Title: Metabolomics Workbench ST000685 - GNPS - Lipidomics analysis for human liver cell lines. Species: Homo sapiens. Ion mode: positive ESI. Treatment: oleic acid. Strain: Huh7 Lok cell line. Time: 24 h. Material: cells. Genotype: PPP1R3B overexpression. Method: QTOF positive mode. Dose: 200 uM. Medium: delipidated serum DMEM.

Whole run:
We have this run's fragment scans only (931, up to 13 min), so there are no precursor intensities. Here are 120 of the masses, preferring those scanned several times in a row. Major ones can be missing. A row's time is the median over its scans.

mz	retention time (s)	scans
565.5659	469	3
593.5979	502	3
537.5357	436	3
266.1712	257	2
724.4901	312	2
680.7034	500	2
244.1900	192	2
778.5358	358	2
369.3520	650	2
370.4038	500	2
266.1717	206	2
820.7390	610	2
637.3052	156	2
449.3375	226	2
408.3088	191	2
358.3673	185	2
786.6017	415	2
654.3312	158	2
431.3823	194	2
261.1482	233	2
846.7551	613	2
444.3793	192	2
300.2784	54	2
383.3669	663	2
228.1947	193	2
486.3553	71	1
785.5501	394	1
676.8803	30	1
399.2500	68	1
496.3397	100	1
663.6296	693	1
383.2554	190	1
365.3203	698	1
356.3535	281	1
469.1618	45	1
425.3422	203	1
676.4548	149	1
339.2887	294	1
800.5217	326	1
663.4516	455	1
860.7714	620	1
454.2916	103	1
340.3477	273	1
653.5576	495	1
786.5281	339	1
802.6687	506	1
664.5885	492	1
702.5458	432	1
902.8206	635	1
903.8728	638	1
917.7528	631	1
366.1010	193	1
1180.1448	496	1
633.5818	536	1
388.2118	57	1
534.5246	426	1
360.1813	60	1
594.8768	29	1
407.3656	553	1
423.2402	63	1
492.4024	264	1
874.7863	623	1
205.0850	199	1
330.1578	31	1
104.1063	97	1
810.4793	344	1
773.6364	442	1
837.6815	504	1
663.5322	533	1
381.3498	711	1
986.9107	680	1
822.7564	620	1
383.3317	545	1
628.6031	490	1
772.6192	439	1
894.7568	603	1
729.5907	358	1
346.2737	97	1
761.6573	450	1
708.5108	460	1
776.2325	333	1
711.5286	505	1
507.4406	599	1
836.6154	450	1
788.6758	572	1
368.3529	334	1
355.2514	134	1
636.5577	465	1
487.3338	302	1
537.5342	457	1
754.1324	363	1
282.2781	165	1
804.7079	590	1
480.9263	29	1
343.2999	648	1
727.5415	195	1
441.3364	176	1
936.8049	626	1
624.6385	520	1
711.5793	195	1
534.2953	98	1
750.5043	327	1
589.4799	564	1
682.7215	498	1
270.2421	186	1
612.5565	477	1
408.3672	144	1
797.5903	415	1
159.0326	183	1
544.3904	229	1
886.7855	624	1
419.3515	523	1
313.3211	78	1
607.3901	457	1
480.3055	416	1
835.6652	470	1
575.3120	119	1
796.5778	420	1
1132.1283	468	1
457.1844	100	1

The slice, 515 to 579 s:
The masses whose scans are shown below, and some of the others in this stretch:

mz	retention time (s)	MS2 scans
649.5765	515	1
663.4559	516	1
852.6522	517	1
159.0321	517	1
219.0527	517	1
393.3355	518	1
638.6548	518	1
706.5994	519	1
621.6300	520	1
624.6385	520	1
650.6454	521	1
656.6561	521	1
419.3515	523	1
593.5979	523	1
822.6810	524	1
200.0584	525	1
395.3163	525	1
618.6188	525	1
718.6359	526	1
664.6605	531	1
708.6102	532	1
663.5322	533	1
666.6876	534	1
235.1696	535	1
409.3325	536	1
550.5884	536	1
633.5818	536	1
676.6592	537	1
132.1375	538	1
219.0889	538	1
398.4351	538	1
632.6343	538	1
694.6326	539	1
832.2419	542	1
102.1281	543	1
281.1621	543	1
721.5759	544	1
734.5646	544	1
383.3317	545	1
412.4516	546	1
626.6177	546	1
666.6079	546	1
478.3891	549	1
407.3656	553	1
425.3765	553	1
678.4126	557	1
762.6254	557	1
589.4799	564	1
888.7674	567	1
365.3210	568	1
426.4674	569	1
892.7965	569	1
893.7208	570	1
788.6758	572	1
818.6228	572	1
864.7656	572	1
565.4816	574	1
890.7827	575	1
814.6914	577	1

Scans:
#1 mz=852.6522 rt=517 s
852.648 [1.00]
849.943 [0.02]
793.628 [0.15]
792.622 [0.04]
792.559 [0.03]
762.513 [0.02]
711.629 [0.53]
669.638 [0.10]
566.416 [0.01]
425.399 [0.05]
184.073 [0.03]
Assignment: Ion formula C49H91NO8P+; adduct and structure open.
Annotated peaks:
  852.648 precursor
  792.622 C47H87NO6P+
  711.629 C47H83O4+
  669.638 C42H85O5+
  425.399 C27H53O3+
  184.073 C5H15NO4P+

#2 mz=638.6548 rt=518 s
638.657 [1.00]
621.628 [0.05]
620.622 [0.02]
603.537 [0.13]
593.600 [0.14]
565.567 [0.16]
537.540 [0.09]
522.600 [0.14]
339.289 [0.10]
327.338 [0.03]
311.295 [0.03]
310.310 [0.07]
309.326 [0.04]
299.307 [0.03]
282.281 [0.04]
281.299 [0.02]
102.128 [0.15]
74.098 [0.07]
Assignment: Best ion formula, uncertain: C40H84N3O2+. Another ion of the same compound would help confirm this.
Annotated peaks:
  638.657 precursor
  621.628 C40H81N2O2+
  593.600 C38H77N2O2+
  565.567 C36H73N2O2+
  327.338 C20H43N2O+
  311.295 C20H39O2+
  310.310 C20H40NO+
  309.326 C20H41N2+
  299.307 C18H39N2O+
  102.128 C6H16N+

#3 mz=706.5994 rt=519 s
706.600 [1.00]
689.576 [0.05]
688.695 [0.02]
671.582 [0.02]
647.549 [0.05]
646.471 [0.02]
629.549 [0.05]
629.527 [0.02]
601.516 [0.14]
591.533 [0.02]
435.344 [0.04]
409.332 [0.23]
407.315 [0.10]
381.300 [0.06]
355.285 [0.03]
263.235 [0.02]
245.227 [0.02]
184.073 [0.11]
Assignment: The ion is best explained as C43H80NO6+.
Annotated peaks:
  706.600 precursor
  647.549 C40H73NO5+•
  629.549 C41H73O4+
  601.516 C39H69O4+
  591.533 C38H71O4+
  435.344 C27H47O4+
  409.332 C25H45O4+
  407.315 C25H43O4+
  381.300 C23H41O4+
  355.285 C21H39O4+
  263.235 C18H31O+
  245.227 C18H29+

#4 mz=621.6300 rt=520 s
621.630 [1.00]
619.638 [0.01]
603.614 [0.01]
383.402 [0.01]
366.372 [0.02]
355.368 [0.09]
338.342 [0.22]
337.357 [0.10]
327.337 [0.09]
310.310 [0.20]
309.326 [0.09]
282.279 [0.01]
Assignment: Likely formula C40H80N2O2 ([M+H]+, ion C40H81N2O2+).
Structure candidates for C40H80N2O2 [M+H]+, most likely first:
  CCCCCCCCCCCCCCCCCCCC(=O)NCCNC(=O)CCCCCCCCCCCCCCCCC (in silico) (0.21)
  something else (0.79)
Annotated peaks:
  621.630 precursor
  603.614 C40H79N2O+
  366.372 C24H48NO+
  355.368 C22H47N2O+
  338.342 C22H44NO+
  337.357 C22H45N2+
  327.337 C20H43N2O+
  310.310 C20H40NO+
  309.326 C20H41N2+
  282.279 C18H36NO+

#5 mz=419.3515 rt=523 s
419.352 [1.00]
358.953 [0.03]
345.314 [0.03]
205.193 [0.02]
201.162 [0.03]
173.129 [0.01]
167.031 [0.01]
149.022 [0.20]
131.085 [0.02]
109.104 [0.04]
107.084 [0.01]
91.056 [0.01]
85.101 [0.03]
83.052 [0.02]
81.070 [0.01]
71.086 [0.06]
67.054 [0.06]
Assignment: Likely formula C27H46O3 ([M+H]+, ion C27H47O3+).

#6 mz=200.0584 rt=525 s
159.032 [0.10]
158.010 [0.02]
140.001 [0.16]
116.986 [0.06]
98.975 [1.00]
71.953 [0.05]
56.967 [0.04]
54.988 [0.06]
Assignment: Probably not a sample metabolite as such: calcium adduct ion, CaC7H14NO3+.

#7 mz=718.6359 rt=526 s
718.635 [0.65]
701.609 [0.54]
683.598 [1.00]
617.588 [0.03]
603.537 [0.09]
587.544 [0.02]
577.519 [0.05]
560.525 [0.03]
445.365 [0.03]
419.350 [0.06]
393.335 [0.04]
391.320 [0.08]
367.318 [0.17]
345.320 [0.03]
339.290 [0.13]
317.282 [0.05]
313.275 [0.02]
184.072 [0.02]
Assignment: Best ion formula, uncertain: C45H84NO5+.
Annotated peaks:
  718.635 precursor
  701.609 C45H81O5+
  683.598 C45H79O4+
  577.519 C37H69O4+
  419.350 C27H47O3+
  391.320 C25H43O3+
  367.318 C23H43O3+
  339.290 C21H39O3+
  317.282 C22H37O+

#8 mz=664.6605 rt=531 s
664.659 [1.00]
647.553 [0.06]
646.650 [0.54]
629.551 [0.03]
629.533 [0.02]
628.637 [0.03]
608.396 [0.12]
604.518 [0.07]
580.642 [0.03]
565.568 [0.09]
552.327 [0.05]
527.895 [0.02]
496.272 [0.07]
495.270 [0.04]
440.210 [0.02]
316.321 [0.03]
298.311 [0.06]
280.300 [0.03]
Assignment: Tentatively the lipid Cer 43:1;O2 (C43H85NO3, [M+H]+).
Annotated peaks:
  664.659 precursor
  646.650 C43H84NO2+
  628.637 C43H82NO+
  580.642 C39H82NO+
  565.568 C41H73+
  316.321 C19H42NO2+
  298.311 C19H40NO+
  280.300 C19H38N+

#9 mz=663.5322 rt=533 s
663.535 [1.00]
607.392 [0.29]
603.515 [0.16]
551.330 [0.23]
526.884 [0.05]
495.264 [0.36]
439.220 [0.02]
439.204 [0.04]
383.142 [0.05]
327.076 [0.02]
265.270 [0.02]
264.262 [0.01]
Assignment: Best ion formula, uncertain: C39H76KO5+. Another ion of the same compound would help confirm this.

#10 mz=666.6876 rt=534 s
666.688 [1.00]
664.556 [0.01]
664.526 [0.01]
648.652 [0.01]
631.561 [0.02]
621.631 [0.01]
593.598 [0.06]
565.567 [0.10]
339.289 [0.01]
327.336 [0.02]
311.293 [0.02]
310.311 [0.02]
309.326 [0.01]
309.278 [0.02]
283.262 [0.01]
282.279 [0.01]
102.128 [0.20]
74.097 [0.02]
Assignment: Formula candidates: C47H88N+ 0.22. Fragments with one fitting formula: 102.128 C6H16N+, 74.097 C4H12N+.

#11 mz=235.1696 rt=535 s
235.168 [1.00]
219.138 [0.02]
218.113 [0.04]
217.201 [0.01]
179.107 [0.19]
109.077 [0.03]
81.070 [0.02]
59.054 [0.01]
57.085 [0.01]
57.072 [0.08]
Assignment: Best ion formula, uncertain: C15H23O2+. This spectrum alone may not be enough to confirm it.
Structure candidates for C15H22O2 [M+H]+, most likely first:
  3,5-Ditert-butyl-4-hydroxybenzaldehyde, CC(C)(C)c1cc(C=O)cc(C(C)(C)C)c1O (0.46)
  3,5-Di-tert-butylsalicylaldehyde, CC(C)(C)c1cc(C=O)c(O)c(C(C)(C)C)c1 (0.11)
  something else (0.43)
Annotated peaks:
  235.168 precursor
  219.138 C14H19O2+
  179.107 C11H15O2+
  81.070 C6H9+

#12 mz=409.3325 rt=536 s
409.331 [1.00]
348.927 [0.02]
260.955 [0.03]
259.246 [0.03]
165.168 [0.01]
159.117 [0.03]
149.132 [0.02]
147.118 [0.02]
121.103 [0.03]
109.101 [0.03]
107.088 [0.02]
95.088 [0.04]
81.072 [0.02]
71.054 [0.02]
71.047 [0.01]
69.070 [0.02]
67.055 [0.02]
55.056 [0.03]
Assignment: Fragments with one fitting formula: 159.117 C12H15+, 149.132 C11H17+, 109.101 C8H13+, 69.070 C5H9+, 67.055 C5H7+.

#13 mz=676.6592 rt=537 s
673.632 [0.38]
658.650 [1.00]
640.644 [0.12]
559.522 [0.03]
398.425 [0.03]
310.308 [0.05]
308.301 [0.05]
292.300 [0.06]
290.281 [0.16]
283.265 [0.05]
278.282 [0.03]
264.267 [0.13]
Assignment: Tentatively the lipid Cer 44:2;O2 (C44H85NO3, [M+H]+).
Annotated peaks:
  658.650 C44H84NO2+
  292.300 C20H38N+
  264.267 C18H34N+

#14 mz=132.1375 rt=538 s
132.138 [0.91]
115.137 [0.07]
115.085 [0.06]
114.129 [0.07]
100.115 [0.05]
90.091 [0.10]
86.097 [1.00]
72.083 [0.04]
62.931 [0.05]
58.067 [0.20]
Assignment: Likely formula C7H17NO ([M+H]+, ion C7H18NO+).
Annotated peaks:
  132.138 precursor
  90.091 C4H12NO+
  86.097 C5H12N+

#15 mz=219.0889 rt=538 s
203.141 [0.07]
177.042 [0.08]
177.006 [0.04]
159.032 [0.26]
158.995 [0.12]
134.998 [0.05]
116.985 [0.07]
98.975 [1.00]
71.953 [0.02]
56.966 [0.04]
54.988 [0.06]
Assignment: Likely metal adduct ion.

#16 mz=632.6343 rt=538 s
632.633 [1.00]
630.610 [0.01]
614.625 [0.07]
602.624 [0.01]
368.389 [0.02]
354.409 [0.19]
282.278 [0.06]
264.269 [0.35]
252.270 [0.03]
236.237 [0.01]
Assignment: Level 3: Cer 18:1;O2/24:0 | C42H83NO3 | [M+H-H2O]+. Double-bond positions are not determined.
Annotated peaks:
  632.633 precursor
  614.625 C42H80NO+
  602.624 C41H80NO+
  368.389 C24H50NO+
  354.409 C24H52N+
  282.278 C18H36NO+
  264.269 C18H34N+
  252.270 C17H34N+

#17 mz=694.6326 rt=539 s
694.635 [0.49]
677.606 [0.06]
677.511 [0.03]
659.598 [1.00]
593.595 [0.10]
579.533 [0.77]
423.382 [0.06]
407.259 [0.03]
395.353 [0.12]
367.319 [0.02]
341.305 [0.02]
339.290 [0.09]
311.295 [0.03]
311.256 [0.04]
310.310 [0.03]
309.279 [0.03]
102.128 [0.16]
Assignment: Likely formula C43H80O5 ([M+NH4]+, ion C43H84NO5+).
Annotated peaks:
  694.635 precursor
  677.606 C43H81O5+
  659.598 C43H79O4+
  579.533 C37H71O4+
  423.382 C27H51O3+
  395.353 C25H47O3+
  339.290 C21H39O3+

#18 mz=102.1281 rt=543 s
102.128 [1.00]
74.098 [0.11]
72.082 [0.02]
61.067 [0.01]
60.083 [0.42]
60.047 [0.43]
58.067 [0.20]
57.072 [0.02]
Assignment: Best ion formula, uncertain: C6H16N+.

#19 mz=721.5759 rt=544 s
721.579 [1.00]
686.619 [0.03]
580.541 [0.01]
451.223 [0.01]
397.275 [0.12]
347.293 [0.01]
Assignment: Formula candidates: C47H77O5+ 0.16.

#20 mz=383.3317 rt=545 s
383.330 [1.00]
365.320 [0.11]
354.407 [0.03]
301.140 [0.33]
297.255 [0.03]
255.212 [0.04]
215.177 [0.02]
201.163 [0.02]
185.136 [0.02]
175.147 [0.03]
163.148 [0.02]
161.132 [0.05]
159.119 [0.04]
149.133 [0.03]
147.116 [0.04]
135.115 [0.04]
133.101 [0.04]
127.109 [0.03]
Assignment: Ion formula C27H43O+; adduct and structure open.

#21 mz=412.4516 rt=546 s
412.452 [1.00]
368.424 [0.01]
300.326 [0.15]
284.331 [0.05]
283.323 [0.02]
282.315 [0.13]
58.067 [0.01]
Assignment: Likely formula C27H58NO ([M]+, ion C27H58NO+).
Annotated peaks:
  412.452 precursor
  368.424 C25H54N+
  300.326 C19H42NO+
  284.331 C19H42N+
  282.315 C19H40N+

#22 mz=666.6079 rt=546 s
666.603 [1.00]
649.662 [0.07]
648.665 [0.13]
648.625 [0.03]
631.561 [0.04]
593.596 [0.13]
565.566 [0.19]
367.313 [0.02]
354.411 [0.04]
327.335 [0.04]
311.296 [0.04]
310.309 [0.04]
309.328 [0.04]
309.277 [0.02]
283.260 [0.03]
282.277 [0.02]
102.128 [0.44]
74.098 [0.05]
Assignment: Best ion formula, uncertain: C41H80NO5+. A better scan would help confirm this.

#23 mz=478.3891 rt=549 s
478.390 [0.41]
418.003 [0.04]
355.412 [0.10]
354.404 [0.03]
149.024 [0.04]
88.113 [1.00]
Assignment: Best ion formula, uncertain: C29H52NO4+. Likely class: Steroids and steroid derivatives.
Annotated peaks:
  478.390 precursor
  149.024 C8H5O3+
  88.113 C5H14N+

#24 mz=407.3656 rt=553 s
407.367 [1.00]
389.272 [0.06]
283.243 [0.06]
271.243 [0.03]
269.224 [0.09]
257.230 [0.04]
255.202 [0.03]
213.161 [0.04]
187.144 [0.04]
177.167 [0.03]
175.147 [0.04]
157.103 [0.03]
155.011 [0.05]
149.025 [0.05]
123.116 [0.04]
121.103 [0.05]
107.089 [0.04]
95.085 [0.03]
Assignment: Best ion formula, uncertain: C30H47+. Another ion of the same compound would help confirm this.

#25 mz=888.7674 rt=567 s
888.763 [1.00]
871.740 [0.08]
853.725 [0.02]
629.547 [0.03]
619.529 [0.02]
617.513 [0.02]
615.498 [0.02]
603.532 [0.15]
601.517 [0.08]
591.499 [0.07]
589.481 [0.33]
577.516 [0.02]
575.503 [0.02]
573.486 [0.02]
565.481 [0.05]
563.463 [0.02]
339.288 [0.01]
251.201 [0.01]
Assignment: Likely formula C55H98O7 ([M+NH4]+, ion C55H102NO7+).
Annotated peaks:
  888.763 precursor
  871.740 C55H99O7+
  853.725 C55H97O6+
  629.547 C41H73O4+
  619.529 C39H71O5+
  617.513 C39H69O5+
  615.498 C39H67O5+
  603.532 C39H71O4+
  601.517 C39H69O4+
  591.499 C37H67O5+
  589.481 C37H65O5+
  577.516 C37H69O4+
  575.503 C37H67O4+
  573.486 C37H65O4+
  565.481 C35H65O5+
  563.463 C35H63O5+

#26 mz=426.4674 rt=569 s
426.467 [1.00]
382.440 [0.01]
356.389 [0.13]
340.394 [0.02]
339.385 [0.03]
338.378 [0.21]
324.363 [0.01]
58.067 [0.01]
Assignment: Ion formula C28H60NO+; adduct and structure open.
Annotated peaks:
  426.467 precursor
  356.389 C23H50NO+
  340.394 C23H50N+
  338.378 C23H48N+

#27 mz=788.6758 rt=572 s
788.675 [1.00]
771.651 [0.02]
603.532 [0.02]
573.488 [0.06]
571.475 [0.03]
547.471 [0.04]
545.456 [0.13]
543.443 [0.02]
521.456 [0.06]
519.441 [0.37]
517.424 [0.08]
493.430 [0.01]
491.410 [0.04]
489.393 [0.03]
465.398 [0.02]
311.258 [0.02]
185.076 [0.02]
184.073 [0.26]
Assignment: Lipid: TG 46:4 (C49H86O6, [M+NH4]+).
Annotated peaks:
  788.675 precursor
  771.651 C49H87O6+
  603.532 C39H71O4+
  573.488 C37H65O4+
  547.471 C35H63O4+
  545.456 C35H61O4+
  543.443 C35H59O4+
  521.456 C33H61O4+
  519.441 C33H59O4+
  517.424 C33H57O4+
  491.410 C31H55O4+
  489.393 C31H53O4+
  311.258 C19H35O3+

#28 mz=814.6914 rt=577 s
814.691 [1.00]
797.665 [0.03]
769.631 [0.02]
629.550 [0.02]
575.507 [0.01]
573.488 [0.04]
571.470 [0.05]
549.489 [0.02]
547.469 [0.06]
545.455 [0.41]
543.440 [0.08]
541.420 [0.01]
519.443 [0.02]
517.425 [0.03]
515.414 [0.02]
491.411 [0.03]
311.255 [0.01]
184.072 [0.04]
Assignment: triacylglycerol; TG 48:5; C51H88O6; [M+NH4]+.
Annotated peaks:
  814.691 precursor
  797.665 C51H89O6+
  573.488 C37H65O4+
  571.470 C37H63O4+
  549.489 C35H65O4+
  547.469 C35H63O4+
  545.455 C35H61O4+
  543.440 C35H59O4+
  519.443 C33H59O4+
  517.425 C33H57O4+
  491.411 C31H55O4+

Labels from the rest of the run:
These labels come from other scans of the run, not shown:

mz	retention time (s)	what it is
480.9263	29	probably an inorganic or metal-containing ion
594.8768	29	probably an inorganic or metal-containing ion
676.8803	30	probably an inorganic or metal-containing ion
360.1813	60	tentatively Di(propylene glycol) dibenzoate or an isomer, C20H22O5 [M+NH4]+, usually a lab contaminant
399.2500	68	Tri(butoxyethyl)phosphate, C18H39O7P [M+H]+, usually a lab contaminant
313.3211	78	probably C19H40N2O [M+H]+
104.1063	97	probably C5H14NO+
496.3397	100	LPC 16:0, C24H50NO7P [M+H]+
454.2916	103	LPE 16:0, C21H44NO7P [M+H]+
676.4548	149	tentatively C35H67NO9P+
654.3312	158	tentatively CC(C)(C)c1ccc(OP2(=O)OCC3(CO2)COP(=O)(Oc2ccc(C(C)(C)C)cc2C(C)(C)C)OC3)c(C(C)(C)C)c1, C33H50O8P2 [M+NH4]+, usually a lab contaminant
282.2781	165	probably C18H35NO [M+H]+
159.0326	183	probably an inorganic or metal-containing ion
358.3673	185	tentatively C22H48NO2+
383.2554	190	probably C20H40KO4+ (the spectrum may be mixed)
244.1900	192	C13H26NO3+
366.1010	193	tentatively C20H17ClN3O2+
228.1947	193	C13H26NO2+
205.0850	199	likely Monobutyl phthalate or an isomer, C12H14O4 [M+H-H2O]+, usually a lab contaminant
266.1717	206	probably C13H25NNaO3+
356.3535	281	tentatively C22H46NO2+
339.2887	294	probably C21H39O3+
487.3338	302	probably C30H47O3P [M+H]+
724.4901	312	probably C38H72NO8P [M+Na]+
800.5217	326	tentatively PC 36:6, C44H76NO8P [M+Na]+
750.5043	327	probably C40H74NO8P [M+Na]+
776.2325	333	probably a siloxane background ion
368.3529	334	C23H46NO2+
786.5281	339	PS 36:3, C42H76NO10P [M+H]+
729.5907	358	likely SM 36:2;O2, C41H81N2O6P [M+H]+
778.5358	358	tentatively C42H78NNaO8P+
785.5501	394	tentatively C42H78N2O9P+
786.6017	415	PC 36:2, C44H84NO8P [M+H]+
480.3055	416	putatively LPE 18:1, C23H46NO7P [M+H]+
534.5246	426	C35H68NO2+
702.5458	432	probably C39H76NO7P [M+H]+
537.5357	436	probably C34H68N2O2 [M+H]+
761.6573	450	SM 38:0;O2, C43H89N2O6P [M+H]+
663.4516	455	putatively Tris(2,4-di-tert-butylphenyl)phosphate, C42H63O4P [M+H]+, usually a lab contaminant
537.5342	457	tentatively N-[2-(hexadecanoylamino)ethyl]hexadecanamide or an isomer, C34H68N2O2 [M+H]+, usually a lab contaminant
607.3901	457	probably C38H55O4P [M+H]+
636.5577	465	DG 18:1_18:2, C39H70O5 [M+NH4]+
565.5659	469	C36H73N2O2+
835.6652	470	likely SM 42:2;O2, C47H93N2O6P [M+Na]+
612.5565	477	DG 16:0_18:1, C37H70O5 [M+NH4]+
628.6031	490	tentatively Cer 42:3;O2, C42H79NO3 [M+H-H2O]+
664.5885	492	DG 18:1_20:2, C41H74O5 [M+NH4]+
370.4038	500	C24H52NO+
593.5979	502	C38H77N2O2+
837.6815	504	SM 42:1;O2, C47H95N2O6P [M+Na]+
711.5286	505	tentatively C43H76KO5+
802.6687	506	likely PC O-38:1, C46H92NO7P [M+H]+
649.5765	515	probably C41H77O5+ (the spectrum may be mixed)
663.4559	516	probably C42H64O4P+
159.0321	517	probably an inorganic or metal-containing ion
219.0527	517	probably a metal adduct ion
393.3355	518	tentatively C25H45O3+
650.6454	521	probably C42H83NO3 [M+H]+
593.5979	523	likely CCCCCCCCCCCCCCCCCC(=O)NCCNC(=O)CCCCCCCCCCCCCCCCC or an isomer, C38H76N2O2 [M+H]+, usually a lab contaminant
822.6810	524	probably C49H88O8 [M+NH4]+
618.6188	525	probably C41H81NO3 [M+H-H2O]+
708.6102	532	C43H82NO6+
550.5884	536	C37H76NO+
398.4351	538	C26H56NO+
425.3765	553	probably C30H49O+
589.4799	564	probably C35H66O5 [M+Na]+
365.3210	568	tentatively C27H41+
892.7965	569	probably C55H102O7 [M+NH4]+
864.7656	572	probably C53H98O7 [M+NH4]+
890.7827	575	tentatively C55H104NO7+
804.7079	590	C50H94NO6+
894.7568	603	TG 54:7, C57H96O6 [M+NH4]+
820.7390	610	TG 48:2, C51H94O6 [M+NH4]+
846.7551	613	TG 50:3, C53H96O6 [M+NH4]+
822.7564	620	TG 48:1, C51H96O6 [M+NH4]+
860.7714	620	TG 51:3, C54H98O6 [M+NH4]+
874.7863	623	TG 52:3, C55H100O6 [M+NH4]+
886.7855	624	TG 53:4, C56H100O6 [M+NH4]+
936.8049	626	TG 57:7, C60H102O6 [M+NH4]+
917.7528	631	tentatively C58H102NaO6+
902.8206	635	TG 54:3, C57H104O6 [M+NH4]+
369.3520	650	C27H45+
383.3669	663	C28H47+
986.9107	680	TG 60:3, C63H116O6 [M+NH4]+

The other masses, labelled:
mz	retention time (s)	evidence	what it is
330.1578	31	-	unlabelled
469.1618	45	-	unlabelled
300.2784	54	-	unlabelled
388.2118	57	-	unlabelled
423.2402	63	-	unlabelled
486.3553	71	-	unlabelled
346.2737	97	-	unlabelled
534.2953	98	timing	probably [M+K]+ of the molecule that gives 496.3397 (LPC 16:0)
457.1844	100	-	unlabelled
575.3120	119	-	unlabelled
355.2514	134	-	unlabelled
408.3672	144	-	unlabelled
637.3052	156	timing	probably [M+H]+ of the molecule that gives 654.3312 (C33H50O8P2), usually a lab contaminant
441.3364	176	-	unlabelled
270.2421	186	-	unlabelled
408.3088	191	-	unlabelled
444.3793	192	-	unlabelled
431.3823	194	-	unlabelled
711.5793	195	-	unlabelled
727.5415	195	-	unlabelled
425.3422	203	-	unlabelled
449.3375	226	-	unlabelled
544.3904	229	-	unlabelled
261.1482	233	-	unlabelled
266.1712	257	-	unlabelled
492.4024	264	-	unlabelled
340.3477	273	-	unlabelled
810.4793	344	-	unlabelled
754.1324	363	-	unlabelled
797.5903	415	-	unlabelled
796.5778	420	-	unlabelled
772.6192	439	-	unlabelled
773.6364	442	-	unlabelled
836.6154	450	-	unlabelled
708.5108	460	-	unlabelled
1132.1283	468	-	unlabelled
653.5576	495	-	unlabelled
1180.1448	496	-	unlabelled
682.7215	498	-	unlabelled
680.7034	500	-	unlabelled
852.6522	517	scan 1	C49H91NO8P+
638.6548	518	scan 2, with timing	probably [M+NH4]+ of the molecule that gives 621.6300 (C40H80N2O2)
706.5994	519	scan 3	C43H80NO6+
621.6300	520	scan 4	probably C40H80N2O2 [M+H]+
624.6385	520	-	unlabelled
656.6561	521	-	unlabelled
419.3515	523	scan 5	probably C27H46O3 [M+H]+
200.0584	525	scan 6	probably a calcium adduct ion
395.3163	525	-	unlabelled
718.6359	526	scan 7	tentatively C45H84NO5+
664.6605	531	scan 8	tentatively Cer 43:1;O2, C43H85NO3 [M+H]+
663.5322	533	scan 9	tentatively C39H76KO5+
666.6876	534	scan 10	unlabelled
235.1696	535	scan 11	tentatively C15H23O2+
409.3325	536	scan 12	unlabelled
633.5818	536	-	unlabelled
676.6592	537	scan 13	tentatively Cer 44:2;O2, C44H85NO3 [M+H]+
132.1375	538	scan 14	probably C7H17NO [M+H]+
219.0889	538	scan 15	probably a metal adduct ion
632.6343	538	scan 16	Cer 18:1;O2/24:0, C42H83NO3 [M+H-H2O]+
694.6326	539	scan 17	probably C43H80O5 [M+NH4]+
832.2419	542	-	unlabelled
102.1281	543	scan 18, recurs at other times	tentatively C6H16N+ (perhaps background, or a peak's tail)
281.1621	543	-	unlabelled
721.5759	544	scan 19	unlabelled
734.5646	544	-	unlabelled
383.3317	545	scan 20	probably C27H43O+
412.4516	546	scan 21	probably C27H58NO [M]+
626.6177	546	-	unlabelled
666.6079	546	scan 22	tentatively C41H80NO5+
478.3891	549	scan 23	tentatively C29H52NO4+
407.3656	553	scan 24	tentatively C30H47+
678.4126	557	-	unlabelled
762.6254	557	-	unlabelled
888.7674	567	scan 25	probably C55H98O7 [M+NH4]+
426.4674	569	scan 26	C28H60NO+
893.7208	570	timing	probably [M+Na]+ of the molecule that gives 888.7674 (C55H98O7)
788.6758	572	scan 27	TG 46:4, C49H86O6 [M+NH4]+
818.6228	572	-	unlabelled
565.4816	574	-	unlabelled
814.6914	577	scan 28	TG 48:5, C51H88O6 [M+NH4]+
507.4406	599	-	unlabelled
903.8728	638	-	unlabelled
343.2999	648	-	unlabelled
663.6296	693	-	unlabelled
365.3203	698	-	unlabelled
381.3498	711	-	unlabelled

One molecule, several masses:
- At 100 s, 2 masses probably come from one molecule, LPC 16:0 (C24H50NO7P): 496.3397 [M+H]+ and 534.2953 [M+K]+.
- At 158 s, 2 masses probably come from one molecule, tentatively CC(C)(C)c1ccc(OP2(=O)OCC3(CO2)COP(=O)(Oc2ccc(C(C)(C)C)cc2C(C)(C)C)OC3)c(C(C)(C)C)c1 (C33H50O8P2), usually a lab contaminant: 654.3312 [M+NH4]+ and 637.3052 [M+H]+.
- At 520 s, 2 masses probably come from one molecule, C40H80N2O2: 621.6300 [M+H]+ and 638.6548 [M+NH4]+.
- At 567 s, 2 masses probably come from one molecule, C55H98O7: 888.7674 [M+NH4]+ and 893.7208 [M+Na]+.